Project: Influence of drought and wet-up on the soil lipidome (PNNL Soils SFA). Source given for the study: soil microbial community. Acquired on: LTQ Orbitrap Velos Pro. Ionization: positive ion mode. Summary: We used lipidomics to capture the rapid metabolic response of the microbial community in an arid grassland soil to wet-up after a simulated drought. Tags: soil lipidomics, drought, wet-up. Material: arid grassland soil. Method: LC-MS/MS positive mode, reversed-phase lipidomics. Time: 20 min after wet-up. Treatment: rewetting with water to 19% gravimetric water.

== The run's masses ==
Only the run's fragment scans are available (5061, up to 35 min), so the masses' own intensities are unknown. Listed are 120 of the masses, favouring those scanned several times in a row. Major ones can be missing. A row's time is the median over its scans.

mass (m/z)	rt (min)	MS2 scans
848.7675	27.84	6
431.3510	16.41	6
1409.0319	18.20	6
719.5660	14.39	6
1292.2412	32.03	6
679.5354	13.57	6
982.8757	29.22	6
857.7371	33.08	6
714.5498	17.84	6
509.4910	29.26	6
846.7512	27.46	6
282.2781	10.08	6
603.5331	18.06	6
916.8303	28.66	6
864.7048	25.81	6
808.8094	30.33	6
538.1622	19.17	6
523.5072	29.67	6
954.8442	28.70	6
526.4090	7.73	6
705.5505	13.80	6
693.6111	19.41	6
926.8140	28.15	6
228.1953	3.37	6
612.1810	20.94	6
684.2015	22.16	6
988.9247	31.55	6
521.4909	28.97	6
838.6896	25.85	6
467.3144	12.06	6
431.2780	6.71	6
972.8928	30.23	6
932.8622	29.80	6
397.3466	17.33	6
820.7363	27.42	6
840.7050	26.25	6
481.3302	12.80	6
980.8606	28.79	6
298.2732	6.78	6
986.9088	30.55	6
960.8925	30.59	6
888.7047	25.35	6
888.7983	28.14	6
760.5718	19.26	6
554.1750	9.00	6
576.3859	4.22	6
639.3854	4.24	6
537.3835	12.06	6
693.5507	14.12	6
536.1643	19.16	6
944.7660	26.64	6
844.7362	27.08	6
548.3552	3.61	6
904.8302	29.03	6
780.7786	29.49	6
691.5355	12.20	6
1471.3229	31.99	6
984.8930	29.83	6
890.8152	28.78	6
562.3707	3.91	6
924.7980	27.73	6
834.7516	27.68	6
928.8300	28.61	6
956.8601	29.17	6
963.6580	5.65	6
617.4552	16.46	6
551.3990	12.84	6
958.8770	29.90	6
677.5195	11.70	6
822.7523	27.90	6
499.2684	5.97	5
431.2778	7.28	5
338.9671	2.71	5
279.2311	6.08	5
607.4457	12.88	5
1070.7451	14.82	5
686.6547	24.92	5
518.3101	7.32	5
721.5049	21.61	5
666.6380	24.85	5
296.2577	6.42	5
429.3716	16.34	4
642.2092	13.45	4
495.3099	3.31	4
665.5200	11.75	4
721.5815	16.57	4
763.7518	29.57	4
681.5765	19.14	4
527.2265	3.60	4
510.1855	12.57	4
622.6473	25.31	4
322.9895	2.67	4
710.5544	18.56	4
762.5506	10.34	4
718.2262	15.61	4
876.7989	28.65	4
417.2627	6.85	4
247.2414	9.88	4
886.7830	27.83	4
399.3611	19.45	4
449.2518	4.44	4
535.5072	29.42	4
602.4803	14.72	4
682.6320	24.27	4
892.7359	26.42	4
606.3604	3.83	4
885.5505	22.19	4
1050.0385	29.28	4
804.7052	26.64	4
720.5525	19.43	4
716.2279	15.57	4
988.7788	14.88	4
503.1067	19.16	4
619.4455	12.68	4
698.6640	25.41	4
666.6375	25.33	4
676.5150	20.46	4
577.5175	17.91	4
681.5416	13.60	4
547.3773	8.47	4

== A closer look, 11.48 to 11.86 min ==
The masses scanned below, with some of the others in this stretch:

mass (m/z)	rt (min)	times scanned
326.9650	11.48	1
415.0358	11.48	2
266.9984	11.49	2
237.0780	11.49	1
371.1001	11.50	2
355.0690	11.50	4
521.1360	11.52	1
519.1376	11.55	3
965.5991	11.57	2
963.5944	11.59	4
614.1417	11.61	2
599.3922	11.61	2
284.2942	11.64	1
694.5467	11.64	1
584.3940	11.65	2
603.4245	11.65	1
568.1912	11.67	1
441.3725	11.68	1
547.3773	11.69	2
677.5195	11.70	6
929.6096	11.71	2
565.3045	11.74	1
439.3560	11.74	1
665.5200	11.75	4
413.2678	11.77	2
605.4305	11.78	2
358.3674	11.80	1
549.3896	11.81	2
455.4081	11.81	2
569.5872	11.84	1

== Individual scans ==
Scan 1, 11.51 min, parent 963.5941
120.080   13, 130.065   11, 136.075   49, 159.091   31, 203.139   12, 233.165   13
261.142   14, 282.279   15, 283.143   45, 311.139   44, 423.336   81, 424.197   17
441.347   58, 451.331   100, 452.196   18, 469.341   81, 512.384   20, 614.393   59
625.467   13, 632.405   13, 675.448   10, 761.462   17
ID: Low-mass fragments fit 159.091 C10H11N2+, 136.075 C8H10NO+, 130.065 C9H8N+, 120.080 C8H10N+. Possible markers: 159.091 (tryptophan immonium), 136.075 (tyrosine immonium).

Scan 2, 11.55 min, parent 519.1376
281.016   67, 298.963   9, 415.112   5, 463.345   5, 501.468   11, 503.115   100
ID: Reads as siloxane background ion. A better scan would help confirm this.

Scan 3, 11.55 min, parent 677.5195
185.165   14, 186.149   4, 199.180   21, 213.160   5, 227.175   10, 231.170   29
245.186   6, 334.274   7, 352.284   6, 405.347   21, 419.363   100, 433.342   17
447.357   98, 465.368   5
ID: Candidate ion formulas, none certain: C38H69N4O6+, score 0.17; C36H74N2O7P+, score 0.16.

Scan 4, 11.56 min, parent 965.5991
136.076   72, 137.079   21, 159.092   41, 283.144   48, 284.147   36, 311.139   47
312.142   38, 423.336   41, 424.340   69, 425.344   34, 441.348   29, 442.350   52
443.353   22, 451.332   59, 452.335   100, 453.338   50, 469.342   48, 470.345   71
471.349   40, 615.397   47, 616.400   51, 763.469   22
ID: Low-mass fragments fit 159.092 C10H11N2+, 136.076 C8H10NO+. Possible markers: 159.092 (tryptophan immonium), 136.076 (tyrosine immonium).

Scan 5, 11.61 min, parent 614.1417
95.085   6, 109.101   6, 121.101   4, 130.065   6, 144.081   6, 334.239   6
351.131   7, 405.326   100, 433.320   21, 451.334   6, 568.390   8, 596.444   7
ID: Low-mass fragments fit 144.081 C10H10N+, 130.065 C9H8N+, 109.101 C8H13+, 95.085 C7H11+.

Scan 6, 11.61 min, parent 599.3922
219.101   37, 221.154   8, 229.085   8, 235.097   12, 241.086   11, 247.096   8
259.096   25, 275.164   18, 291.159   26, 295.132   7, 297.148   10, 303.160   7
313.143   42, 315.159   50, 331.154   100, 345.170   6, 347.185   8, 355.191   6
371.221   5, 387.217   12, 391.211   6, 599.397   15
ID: Ion formula probably C36H55O7+. This ion alone may not settle the call.
Assigned peaks:
  599.397 = C36H55O7+ precursor
  391.211 = C22H31O6+
  387.217 = C23H31O5+
  371.221 = C23H31O4+
  347.185 = C20H27O5+
  345.170 = C20H25O5+
  331.154 = C19H23O5+
  315.159 = C19H23O4+
  313.143 = C19H21O4+
  303.160 = C18H23O4+
  297.148 = C19H21O3+
  295.132 = C19H19O3+
  291.159 = C17H23O4+
  275.164 = C17H23O3+
  259.096 = C15H15O4+
  247.096 = C14H15O4+
  241.086 = C15H13O3+
  235.097 = C13H15O4+
  229.085 = C14H13O3+
  221.154 = C14H21O2+
  219.101 = C13H15O3+

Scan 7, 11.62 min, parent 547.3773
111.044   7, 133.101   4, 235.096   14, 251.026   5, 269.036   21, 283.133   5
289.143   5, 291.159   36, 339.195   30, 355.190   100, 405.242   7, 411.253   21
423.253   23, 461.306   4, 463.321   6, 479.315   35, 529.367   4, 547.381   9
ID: Mass differences fit C5H8 to 479.315. Candidate ion formulas, none certain: C36H51O4+, score 0.88. Under C36H51O4+: fragments: 529.367 C36H49O3+, 479.315 C31H43O4+, 463.321 C31H43O3+, 461.306 C31H41O3+, 423.253 C27H35O4+, 411.253 C26H35O4+, 405.242 C27H33O3+, 355.190 C22H27O4+, 339.195 C22H27O3+, 291.159 C17H23O4+, 289.143 C17H21O4+, 283.133 C18H19O3+, 235.096 C13H15O4+, 133.101 C10H13+, 111.044 C6H7O2+.

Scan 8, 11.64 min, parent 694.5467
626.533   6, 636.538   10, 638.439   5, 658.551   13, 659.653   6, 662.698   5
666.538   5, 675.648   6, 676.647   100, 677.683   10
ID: Reads as inorganic or metal-containing ion.

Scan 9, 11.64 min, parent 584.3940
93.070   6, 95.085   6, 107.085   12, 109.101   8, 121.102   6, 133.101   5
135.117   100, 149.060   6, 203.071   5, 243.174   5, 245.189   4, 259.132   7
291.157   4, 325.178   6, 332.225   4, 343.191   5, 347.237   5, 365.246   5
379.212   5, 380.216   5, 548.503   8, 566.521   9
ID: Low-mass fragments fit 135.117 C10H15+, 109.101 C8H13+, 107.085 C8H11+, 95.085 C7H11+, 93.070 C7H9+.

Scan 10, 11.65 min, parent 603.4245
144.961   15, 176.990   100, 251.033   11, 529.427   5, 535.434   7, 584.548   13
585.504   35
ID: Ion formula probably C36H59O7+. A better scan would help confirm this. Some main peaks are unassigned, so the spectrum may be mixed.

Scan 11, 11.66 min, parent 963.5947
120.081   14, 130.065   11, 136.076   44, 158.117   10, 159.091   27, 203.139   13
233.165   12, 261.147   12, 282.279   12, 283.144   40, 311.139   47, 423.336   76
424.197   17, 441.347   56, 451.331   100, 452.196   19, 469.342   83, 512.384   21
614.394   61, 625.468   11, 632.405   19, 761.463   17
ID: Low-mass fragments fit 159.091 C10H11N2+, 158.117 C8H16NO2+, 136.076 C8H10NO+, 130.065 C9H8N+, 120.081 C8H10N+. Possible markers: 159.091 (tryptophan immonium), 136.076 (tyrosine immonium).

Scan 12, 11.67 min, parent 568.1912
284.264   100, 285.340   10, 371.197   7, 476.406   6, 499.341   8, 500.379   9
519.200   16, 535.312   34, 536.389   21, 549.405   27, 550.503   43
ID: Reads as siloxane background ion. A better scan would help confirm this.

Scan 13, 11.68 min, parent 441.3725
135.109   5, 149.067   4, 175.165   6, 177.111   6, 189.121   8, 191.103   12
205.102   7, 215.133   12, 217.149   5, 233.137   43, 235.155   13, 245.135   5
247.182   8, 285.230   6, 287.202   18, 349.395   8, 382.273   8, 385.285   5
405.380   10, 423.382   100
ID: Ion formula probably C30H49O2+. A better scan would help confirm this. Some main peaks are unassigned, so the spectrum may be mixed.

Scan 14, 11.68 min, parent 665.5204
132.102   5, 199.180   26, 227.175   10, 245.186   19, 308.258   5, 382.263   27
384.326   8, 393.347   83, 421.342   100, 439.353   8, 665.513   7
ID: C37H69N4O6+; most likely C37H68N4O6 as [M+H]+. No structure assigned. Class: Peptidomimetics.
Assigned peaks:
  665.513 = C37H69N4O6+ precursor
  439.353 = C25H47N2O4+
  421.342 = C25H45N2O3+
  393.347 = C24H45N2O2+
  384.326 = C26H42NO+
  308.258 = C19H34NO2+
  245.186 = C12H25N2O3+
  227.175 = C12H23N2O2+
  199.180 = C11H23N2O+
  132.102 = C6H14NO2+

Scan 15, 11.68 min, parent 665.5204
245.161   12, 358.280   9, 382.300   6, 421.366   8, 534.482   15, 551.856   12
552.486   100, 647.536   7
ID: C37H69N4O6+; most likely C37H68N4O6 as [M+H]+. No structure assigned. Class: Peptidomimetics. A better scan would help confirm this.
Assigned peaks:
  552.486 = C36H62N3O+
  534.482 = C29H64N3O5+ (C8H5NO lost)
  421.366 = C27H49O3+
  245.161 = C10H21N4O3+

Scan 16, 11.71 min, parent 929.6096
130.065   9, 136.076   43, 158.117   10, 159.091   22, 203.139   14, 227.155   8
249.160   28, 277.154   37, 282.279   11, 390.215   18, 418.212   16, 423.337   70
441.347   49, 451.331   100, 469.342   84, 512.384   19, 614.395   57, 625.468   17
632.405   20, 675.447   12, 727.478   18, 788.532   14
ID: Low-mass fragments fit 159.091 C10H11N2+, 158.117 C8H16NO2+, 136.076 C8H10NO+, 130.065 C9H8N+. Possible markers: 159.091 (tryptophan immonium), 136.076 (tyrosine immonium).

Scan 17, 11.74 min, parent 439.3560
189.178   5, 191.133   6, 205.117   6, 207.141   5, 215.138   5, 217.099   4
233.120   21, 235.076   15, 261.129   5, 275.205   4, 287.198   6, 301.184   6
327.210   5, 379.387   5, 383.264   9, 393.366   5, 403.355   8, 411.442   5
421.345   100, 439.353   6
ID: C30H47O2+; most likely C30H46O2 as [M+H]+. No structure assigned. Class: Prenol lipids.
Assigned peaks:
  439.353 = C30H47O2+ precursor
  421.345 = C30H45O+ (H2O lost)

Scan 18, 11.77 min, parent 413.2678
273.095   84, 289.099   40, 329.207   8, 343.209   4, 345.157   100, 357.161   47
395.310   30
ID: Composition C26H37O4+; not identified further. A better scan would help confirm this. Some main peaks are unassigned, so the spectrum may be mixed.

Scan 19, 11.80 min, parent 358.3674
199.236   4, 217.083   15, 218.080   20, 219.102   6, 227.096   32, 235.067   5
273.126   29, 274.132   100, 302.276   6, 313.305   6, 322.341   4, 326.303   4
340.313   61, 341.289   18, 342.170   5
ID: Ion formula probably C22H48NO2+.

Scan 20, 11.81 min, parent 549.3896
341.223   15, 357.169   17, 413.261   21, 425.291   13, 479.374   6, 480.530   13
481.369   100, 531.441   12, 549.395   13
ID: Ion formula probably C36H53O4+. A better scan would help confirm this.

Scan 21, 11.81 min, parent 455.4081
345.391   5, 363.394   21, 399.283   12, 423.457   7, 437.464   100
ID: Ion formula probably C28H55O4+. A better scan would help confirm this. Some main peaks are unassigned, so the spectrum may be mixed.

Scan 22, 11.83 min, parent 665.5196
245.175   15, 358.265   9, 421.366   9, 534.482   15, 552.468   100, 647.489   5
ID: Ion formula probably C37H69N4O6+. A better scan would help confirm this.

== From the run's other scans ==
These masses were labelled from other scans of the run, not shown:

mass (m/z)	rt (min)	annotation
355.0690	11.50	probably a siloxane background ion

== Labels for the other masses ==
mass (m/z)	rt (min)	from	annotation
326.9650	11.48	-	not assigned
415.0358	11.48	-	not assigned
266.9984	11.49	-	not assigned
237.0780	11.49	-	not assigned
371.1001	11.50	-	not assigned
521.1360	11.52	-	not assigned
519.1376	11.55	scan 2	probably a siloxane background ion
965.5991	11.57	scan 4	not assigned
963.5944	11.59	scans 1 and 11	not assigned
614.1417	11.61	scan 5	not assigned
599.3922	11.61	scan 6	tentatively C36H55O7+
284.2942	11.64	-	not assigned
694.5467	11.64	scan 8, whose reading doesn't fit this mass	not assigned
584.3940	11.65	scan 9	not assigned
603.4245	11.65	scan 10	tentatively C36H59O7+ (the spectrum may be mixed)
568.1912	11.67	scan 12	probably a siloxane background ion
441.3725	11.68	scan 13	tentatively C30H49O2+ (the spectrum may be mixed)
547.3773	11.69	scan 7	not assigned
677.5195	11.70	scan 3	not assigned
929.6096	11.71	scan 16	not assigned
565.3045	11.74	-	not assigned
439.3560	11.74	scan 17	probably C30H46O2 [M+H]+
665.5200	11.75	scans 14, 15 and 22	probably C37H68N4O6 [M+H]+
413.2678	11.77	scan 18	probably C26H37O4+ (the spectrum may be mixed)
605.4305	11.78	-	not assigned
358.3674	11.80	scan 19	tentatively C22H48NO2+
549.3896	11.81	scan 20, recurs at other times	tentatively C36H53O4+ (perhaps background, or a peak's tail)
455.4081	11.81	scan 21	tentatively C28H55O4+ (the spectrum may be mixed)
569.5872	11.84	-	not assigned